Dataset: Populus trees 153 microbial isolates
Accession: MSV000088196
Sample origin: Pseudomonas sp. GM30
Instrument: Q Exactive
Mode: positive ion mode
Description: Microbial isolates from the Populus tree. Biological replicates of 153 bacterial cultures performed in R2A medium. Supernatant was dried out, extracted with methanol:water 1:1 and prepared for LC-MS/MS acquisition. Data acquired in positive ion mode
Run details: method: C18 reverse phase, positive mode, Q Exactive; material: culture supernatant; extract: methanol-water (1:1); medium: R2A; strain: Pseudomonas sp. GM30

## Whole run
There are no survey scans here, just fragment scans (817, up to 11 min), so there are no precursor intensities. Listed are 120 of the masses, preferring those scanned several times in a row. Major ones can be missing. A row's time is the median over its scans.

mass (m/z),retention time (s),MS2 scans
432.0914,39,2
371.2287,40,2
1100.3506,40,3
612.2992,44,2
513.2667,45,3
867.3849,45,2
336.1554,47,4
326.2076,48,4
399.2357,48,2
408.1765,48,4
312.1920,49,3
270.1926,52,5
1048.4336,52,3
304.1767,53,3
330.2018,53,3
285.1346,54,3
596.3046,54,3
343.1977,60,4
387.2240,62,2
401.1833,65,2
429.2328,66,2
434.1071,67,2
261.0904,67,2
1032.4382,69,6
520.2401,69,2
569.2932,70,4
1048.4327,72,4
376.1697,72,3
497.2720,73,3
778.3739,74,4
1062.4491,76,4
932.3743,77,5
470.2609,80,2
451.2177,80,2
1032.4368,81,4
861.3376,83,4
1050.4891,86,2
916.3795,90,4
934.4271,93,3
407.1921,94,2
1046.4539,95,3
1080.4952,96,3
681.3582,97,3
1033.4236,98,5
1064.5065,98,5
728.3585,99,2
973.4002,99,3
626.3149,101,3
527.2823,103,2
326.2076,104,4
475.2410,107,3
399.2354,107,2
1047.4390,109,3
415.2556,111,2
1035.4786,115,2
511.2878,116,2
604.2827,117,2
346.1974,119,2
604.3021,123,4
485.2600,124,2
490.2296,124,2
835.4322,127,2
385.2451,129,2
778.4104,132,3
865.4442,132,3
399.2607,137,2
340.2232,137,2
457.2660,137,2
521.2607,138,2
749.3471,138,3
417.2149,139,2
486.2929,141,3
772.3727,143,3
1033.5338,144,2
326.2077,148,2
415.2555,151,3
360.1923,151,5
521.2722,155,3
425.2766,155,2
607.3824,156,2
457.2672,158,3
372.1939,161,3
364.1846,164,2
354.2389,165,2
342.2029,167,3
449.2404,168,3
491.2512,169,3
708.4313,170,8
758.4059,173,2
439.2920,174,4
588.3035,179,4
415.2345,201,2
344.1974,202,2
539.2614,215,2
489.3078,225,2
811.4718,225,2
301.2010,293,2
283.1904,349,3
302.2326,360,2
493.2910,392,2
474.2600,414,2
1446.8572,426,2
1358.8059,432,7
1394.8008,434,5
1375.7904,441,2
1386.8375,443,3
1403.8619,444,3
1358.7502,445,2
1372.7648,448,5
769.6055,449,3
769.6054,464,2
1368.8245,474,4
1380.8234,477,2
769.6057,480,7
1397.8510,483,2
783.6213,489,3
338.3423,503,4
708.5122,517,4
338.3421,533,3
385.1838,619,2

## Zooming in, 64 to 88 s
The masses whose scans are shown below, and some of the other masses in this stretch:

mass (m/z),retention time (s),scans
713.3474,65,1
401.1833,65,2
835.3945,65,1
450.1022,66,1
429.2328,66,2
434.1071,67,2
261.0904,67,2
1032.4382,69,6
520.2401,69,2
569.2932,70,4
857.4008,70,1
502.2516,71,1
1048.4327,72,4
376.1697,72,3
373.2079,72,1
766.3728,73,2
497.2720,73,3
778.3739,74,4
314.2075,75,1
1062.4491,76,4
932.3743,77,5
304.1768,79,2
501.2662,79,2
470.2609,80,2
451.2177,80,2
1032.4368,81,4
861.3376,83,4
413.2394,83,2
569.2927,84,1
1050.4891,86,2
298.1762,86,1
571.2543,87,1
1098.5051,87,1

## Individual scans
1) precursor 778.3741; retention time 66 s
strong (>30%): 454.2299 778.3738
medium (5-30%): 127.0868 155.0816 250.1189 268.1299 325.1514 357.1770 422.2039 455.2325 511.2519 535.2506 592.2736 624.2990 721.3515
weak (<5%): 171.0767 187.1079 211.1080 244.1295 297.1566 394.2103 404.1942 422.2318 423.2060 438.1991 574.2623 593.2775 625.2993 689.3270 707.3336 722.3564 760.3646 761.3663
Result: C34H52N9O12+; most likely C34H51N9O12 as [M+H]+. No structure assigned.
Fragment ions: 778.3738: C34H52N9O12+ precursor | 721.3515: C32H49N8O11+ | 624.2990: C27H42N7O10+ | 250.1189: C12H16N3O3+ | 187.1079: C8H15N2O3+ | 171.0767: C7H11N2O3+ | 155.0816: C7H11N2O2+ | 127.0868: C6H11N2O+
Chance of each structure for C34H51N9O12 [M+H]+: CC(NC(=O)C1CCCN1C(=O)CNC(=O)C1CC(O)CN1C(=O)C1CCCN1C(=O)CNC(=O)C1CC(O)CN1C(=O)C1CCCN1C(=O)CN)C(=O)O (in silico): 12% | something else: 88%

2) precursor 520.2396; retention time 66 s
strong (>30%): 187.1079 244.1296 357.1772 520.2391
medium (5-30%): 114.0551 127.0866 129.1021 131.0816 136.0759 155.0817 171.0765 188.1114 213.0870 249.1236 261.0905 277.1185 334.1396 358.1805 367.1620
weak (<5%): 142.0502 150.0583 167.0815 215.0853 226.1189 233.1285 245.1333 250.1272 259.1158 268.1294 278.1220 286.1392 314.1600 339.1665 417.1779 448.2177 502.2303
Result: C24H34N5O8+; most likely C24H33N5O8 as [M+H]+. No structure assigned.
Fragment ions: 520.2391: C24H34N5O8+ precursor | 417.1779: C20H25N4O6+ | 367.1620: C16H23N4O6+ | 357.1772: C15H25N4O6+ | 334.1396: C16H20N3O5+ | 277.1185: C14H17N2O4+ | 261.0905: C18H13O2+ | 249.1236: C13H17N2O3+ | 244.1296: C10H18N3O4+ | 226.1189: C10H16N3O3+ | 215.0853: C17H11+ | 213.0870: C9H13N2O4+ | 187.1079: C8H15N2O3+ | 171.0765: C7H11N2O3+ | 167.0815: C8H11N2O2+ | 155.0817: C7H11N2O2+ | 136.0759: C8H10NO+ | 131.0816: C5H11N2O2+ | 129.1021: C6H13N2O+ | 127.0866: C6H11N2O+ | 114.0551: C5H8NO2+

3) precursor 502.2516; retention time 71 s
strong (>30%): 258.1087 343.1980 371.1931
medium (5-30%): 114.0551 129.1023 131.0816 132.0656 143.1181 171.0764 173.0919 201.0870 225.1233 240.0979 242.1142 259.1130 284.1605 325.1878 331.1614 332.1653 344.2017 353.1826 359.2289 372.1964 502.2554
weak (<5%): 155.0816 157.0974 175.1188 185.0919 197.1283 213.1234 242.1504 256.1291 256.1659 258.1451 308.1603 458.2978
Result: C21H36N5O9+; most likely C21H35N5O9 as [M+H]+. No structure assigned.
Fragment ions: 502.2554: C21H36N5O9+ precursor | 371.1931: C16H27N4O6+ | 359.2289: C16H31N4O5+ | 353.1826: C16H25N4O5+ | 331.1614: C13H23N4O6+ | 325.1878: C15H25N4O4+ | 284.1605: C13H22N3O4+ | 258.1087: C10H16N3O5+ | 256.1659: C12H22N3O3+ | 242.1142: C10H16N3O4+ | 240.0979: C10H14N3O4+ | 225.1233: C11H17N2O3+ | 213.1234: C10H17N2O3+ | 201.0870: C8H13N2O4+ | 197.1283: C10H17N2O2+ | 185.0919: C8H13N2O3+ | 173.0919: C7H13N2O3+ | 171.0764: C7H11N2O3+ | 157.0974: C7H13N2O2+ | 143.1181: C7H15N2O+ | 132.0656: C5H10NO3+ | 131.0816: C5H11N2O2+ | 129.1023: C6H13N2O+ | 114.0551: C5H8NO2+

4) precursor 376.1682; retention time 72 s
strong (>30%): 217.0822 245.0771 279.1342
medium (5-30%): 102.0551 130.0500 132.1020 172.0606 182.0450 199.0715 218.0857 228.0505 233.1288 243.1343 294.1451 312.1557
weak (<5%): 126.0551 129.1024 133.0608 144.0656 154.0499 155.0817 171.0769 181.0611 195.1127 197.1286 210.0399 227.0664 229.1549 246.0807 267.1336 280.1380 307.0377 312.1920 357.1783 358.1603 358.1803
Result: Low-mass fragments fit 132.1020 C6H14NO2+, 130.0500 C5H8NO3+, 102.0551 C4H8NO2+. No formula scored well. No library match.

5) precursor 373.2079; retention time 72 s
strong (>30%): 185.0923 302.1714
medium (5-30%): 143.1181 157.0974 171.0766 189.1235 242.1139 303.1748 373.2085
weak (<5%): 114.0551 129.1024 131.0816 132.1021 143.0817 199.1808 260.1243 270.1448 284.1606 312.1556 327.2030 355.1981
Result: C16H29N4O6+; most likely C16H28N4O6 as [M+H]+. No structure assigned.
Fragment ions: 373.2085: C16H29N4O6+ precursor | 327.2030: C15H27N4O4+ | 312.1556: C14H22N3O5+ | 302.1714: C13H24N3O5+ | 242.1139: C10H16N3O4+ | 189.1235: C8H17N2O3+ | 185.0923: C8H13N2O3+ | 171.0766: C7H11N2O3+ | 157.0974: C7H13N2O2+ | 143.1181: C7H15N2O+ | 143.0817: C6H11N2O2+

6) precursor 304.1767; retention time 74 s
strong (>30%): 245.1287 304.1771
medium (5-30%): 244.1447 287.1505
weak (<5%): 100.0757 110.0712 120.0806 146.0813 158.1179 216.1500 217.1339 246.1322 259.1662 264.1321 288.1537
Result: Tentatively N=C(N)NCCCC1NC(=O)C(Cc2ccccc2)NC1=O or a related isomer (C15H21N5O2, [M+H]+). Class: Carboxylic acids and derivatives.
Fragment ions: 304.1771: C15H22N5O2+ precursor | 287.1505: C15H19N4O2+ | 245.1287: C14H17N2O2+ | 244.1447: C14H18N3O+ | 217.1339: C13H17N2O+

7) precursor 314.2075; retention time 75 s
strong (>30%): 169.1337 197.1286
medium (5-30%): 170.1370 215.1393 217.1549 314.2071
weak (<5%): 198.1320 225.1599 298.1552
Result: Likely Pro-Val-Val, CC(C)C(NC(=O)C(NC(=O)C1CCCN1)C(C)C)C(=O)O or a close isomer (C15H27N3O4, [M+H]+). Class: Polypeptides.
Fragment ions: 314.2071: C15H28N3O4+ precursor | 217.1549: C10H21N2O3+ | 215.1393: C10H19N2O3+ | 197.1286: C10H17N2O2+ | 169.1337: C9H17N2O+

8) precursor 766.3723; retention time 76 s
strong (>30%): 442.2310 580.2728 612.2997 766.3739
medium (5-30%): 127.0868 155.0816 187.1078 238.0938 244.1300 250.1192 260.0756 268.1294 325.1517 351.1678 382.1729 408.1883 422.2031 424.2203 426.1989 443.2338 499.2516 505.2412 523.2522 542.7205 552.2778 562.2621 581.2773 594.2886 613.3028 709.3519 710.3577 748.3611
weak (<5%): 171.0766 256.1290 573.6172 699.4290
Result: Tentative composition C33H52N9O12+.
Fragment ions: 766.3739: C33H52N9O12+ precursor | 748.3611: C33H50N9O11+ | 709.3519: C31H49N8O11+ | 594.2886: C26H40N7O9+ | 580.2728: C25H38N7O9+ | 268.1294: C12H18N3O4+ | 256.1290: C11H18N3O4+ | 250.1192: C12H16N3O3+ | 238.0938: C9H12N5O3+ | 187.1078: C8H15N2O3+ | 171.0766: C7H11N2O3+ | 155.0816: C7H11N2O2+ | 127.0868: C6H11N2O+

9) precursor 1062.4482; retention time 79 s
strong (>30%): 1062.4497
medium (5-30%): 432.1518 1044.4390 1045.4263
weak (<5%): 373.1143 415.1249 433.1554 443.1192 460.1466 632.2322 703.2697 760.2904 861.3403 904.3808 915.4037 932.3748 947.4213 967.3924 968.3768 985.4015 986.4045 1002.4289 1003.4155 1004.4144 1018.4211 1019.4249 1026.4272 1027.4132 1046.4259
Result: Precursor loses H2O to 1044.4390, C2H4O2 to 1002.4289. No formula scored well. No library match.

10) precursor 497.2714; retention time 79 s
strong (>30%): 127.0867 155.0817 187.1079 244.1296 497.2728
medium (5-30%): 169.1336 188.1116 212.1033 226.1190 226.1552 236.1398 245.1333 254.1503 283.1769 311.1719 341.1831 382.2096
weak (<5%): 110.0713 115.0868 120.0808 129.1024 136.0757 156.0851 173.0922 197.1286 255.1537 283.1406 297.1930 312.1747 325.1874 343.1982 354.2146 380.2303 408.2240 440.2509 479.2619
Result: Likely CC(NC(=O)C1CCCN1C(=O)CNC(=O)C(NC(=O)C1CCCN1C(=O)CN)C(C)C)C(=O)O or a close isomer (C22H36N6O7, [M+H]+).
Fragment ions: 497.2728: C22H37N6O7+ precursor | 479.2619: C22H35N6O6+ | 440.2509: C20H34N5O6+ | 382.2096: C17H28N5O5+ | 354.2146: C16H28N5O4+ | 341.1831: C15H25N4O5+ | 311.1719: C14H23N4O4+ | 283.1769: C13H23N4O3+ | 254.1503: C12H20N3O3+ | 244.1296: C10H18N3O4+ | 236.1398: C12H18N3O2+ | 226.1552: C11H20N3O2+ | 226.1190: C10H16N3O3+ | 212.1033: C9H14N3O3+ | 187.1079: C8H15N2O3+ | 169.1336: C9H17N2O+ | 155.0817: C7H11N2O2+ | 127.0867: C6H11N2O+

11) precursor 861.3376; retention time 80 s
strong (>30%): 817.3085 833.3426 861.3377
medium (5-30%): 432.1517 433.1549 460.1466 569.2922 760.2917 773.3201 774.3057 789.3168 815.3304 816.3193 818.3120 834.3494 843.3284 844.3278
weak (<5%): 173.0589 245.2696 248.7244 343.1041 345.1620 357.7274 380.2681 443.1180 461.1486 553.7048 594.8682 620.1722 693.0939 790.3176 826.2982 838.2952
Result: Precursor loses H2O to 843.3284, CO to 833.3426, CH2O2 to 815.3304. No formula scored well. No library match.

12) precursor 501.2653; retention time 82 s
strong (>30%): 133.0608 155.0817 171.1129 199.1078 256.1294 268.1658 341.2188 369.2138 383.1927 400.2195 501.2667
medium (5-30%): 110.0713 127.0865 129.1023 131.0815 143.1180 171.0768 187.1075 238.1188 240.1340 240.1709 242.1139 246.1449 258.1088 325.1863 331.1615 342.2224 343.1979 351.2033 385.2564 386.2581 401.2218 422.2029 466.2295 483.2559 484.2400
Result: C21H37N6O8+; most likely C21H36N6O8 as [M+H]+. No structure assigned.
Fragment ions: 501.2667: C21H37N6O8+ precursor | 484.2400: C21H34N5O8+ | 483.2559: C21H35N6O7+ | 466.2295: C21H32N5O7+ | 422.2029: C19H28N5O6+ | 400.2195: C17H30N5O6+ | 385.2564: C17H33N6O4+ | 383.1927: C17H27N4O6+ | 369.2138: C17H29N4O5+ | 351.2033: C17H27N4O4+ | 343.1979: C15H27N4O5+ | 341.2188: C16H29N4O4+ | 331.1615: C13H23N4O6+ | 268.1658: C13H22N3O3+ | 258.1088: C10H16N3O5+ | 256.1294: C11H18N3O4+ | 246.1449: C10H20N3O4+ | 242.1139: C10H16N3O4+ | 240.1709: C12H22N3O2+ | 240.1340: C11H18N3O3+ | 238.1188: C11H16N3O3+ | 199.1078: C9H15N2O3+ | 187.1075: C8H15N2O3+ | 171.1129: C8H15N2O2+ | 171.0768: C7H11N2O3+ | 155.0817: C7H11N2O2+ | 143.1180: C7H15N2O+ | 133.0608: C4H9N2O3+ | 131.0815: C5H11N2O2+ | 129.1023: C6H13N2O+ | 127.0865: C6H11N2O+ | 110.0713: C5H8N3+

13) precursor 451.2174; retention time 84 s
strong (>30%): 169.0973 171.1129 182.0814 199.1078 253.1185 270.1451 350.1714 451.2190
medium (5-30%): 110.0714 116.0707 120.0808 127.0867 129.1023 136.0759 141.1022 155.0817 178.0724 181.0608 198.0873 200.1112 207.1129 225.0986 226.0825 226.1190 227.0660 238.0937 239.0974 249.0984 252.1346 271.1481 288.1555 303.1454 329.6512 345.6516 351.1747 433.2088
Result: C21H31N4O7+; most likely C21H30N4O7 as [M+H]+. No structure assigned. Class: Polypeptides.
Fragment ions: 451.2190: C21H31N4O7+ precursor | 433.2088: C21H29N4O6+ | 350.1714: C17H24N3O5+ | 303.1454: C15H19N4O3+ | 288.1555: C12H22N3O5+ | 270.1451: C12H20N3O4+ | 253.1185: C12H17N2O4+ | 252.1346: C12H18N3O3+ | 249.0984: C11H13N4O3+ | 227.0660: C9H11N2O5+ | 226.1190: C10H16N3O3+ | 226.0825: C9H12N3O4+ | 225.0986: C9H13N4O3+ | 207.1129: C11H15N2O2+ | 199.1078: C9H15N2O3+ | 198.0873: C8H12N3O3+ | 182.0814: C9H12NO3+ | 181.0608: C8H9N2O3+ | 171.1129: C8H15N2O2+ | 169.0973: C8H13N2O2+ | 155.0817: C7H11N2O2+ | 141.1022: C7H13N2O+ | 136.0759: C8H10NO+ | 129.1023: C6H13N2O+ | 127.0867: C6H11N2O+ | 120.0808: C8H10N+ | 116.0707: C5H10NO2+ | 110.0714: C5H8N3+
Chance of each structure for C21H30N4O7 [M+H]+: CC(NC(=O)C1CCCN1C(=O)C(N)C(C)O)C(=O)NC(Cc1ccc(O)cc1)C(=O)O (in silico): 16% | something else: 84%

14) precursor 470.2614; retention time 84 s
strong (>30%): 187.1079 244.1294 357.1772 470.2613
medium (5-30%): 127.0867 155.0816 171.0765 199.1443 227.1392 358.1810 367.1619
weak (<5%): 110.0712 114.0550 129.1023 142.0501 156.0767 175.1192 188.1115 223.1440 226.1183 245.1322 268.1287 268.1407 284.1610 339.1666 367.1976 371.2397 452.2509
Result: C21H36N5O7+; most likely C21H35N5O7 as [M+H]+. No structure assigned.
Fragment ions: 470.2613: C21H36N5O7+ precursor | 452.2509: C21H34N5O6+ | 367.1619: C16H23N4O6+ | 357.1772: C15H25N4O6+ | 284.1610: C13H22N3O4+ | 268.1287: C12H18N3O4+ | 244.1294: C10H18N3O4+ | 227.1392: C11H19N2O3+ | 199.1443: C10H19N2O2+ | 187.1079: C8H15N2O3+ | 171.0765: C7H11N2O3+ | 156.0767: C6H10N3O2+ | 155.0816: C7H11N2O2+ | 142.0501: C6H8NO3+ | 129.1023: C6H13N2O+ | 127.0867: C6H11N2O+

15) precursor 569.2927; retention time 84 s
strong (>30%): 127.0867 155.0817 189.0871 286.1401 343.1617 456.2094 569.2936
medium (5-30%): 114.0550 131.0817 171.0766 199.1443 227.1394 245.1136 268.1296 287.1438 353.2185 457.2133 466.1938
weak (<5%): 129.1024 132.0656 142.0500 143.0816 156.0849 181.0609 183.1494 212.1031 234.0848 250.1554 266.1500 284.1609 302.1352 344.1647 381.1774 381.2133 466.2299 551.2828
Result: C25H41N6O9+; most likely C25H40N6O9 as [M+H]+. No structure assigned.
Fragment ions: 569.2936: C25H41N6O9+ precursor | 466.1938: C20H28N5O8+ | 456.2094: C19H30N5O8+ | 343.1617: C14H23N4O6+ | 302.1352: C12H20N3O6+ | 286.1401: C12H20N3O5+ | 284.1609: C13H22N3O4+ | 268.1296: C12H18N3O4+ | 266.1500: C13H20N3O3+ | 245.1136: C10H17N2O5+ | 227.1394: C11H19N2O3+ | 199.1443: C10H19N2O2+ | 189.0871: C7H13N2O4+ | 183.1494: C10H19N2O+ | 171.0766: C7H11N2O3+ | 155.0817: C7H11N2O2+ | 131.0817: C5H11N2O2+ | 127.0867: C6H11N2O+ | 114.0550: C5H8NO2+

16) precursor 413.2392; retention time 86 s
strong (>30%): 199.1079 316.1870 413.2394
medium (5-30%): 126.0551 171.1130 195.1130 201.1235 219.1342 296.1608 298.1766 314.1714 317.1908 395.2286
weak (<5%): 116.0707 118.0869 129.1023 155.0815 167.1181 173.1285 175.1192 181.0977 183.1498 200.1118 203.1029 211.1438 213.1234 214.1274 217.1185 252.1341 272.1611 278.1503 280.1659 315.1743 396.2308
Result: C19H33N4O6+; most likely C19H32N4O6 as [M+H]+. No structure assigned.
Fragment ions: 413.2394: C19H33N4O6+ precursor | 395.2286: C19H31N4O5+ | 316.1870: C14H26N3O5+ | 314.1714: C14H24N3O5+ | 298.1766: C14H24N3O4+ | 296.1608: C14H22N3O4+ | 219.1342: C9H19N2O4+ | 217.1185: C9H17N2O4+ | 213.1234: C10H17N2O3+ | 201.1235: C9H17N2O3+ | 199.1079: C9H15N2O3+ | 195.1130: C10H15N2O2+ | 173.1285: C8H17N2O2+ | 171.1130: C8H15N2O2+ | 167.1181: C9H15N2O+ | 126.0551: C6H8NO2+
Chance of each structure for C19H32N4O6 [M+H]+: CC(C)C(NC(=O)C(NC(=O)C1CCCN1C(=O)C1CCCN1)C(C)O)C(=O)O (in silico): 20% | something else: 80%

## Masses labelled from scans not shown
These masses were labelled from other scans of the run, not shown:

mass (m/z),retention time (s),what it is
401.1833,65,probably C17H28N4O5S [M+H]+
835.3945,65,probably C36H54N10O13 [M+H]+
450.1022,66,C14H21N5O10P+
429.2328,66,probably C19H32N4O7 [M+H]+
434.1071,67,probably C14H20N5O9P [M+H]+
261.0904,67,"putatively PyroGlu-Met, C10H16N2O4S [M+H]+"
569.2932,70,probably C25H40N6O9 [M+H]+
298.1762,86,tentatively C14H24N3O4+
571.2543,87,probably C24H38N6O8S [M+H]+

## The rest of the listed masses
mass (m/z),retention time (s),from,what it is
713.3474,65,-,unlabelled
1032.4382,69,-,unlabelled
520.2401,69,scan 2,probably C24H33N5O8 [M+H]+
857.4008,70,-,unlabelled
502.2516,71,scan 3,probably C21H35N5O9 [M+H]+
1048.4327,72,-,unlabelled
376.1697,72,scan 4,unlabelled
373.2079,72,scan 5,probably C16H28N4O6 [M+H]+
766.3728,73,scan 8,tentatively C33H52N9O12+
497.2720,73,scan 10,"likely CC(NC(=O)C1CCCN1C(=O)CNC(=O)C(NC(=O)C1CCCN1C(=O)CN)C(C)C)C(=O)O or an isomer, C22H36N6O7 [M+H]+"
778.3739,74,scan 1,probably C34H51N9O12 [M+H]+
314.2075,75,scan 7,"likely Pro-Val-Val or an isomer, C15H27N3O4 [M+H]+"
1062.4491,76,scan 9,unlabelled
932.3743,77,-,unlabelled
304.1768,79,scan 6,"tentatively N=C(N)NCCCC1NC(=O)C(Cc2ccccc2)NC1=O or an isomer, C15H21N5O2 [M+H]+"
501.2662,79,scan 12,probably C21H36N6O8 [M+H]+
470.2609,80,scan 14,probably C21H35N5O7 [M+H]+
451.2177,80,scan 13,probably C21H30N4O7 [M+H]+
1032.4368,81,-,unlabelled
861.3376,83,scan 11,unlabelled
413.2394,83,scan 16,probably C19H32N4O6 [M+H]+
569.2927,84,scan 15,probably C25H40N6O9 [M+H]+
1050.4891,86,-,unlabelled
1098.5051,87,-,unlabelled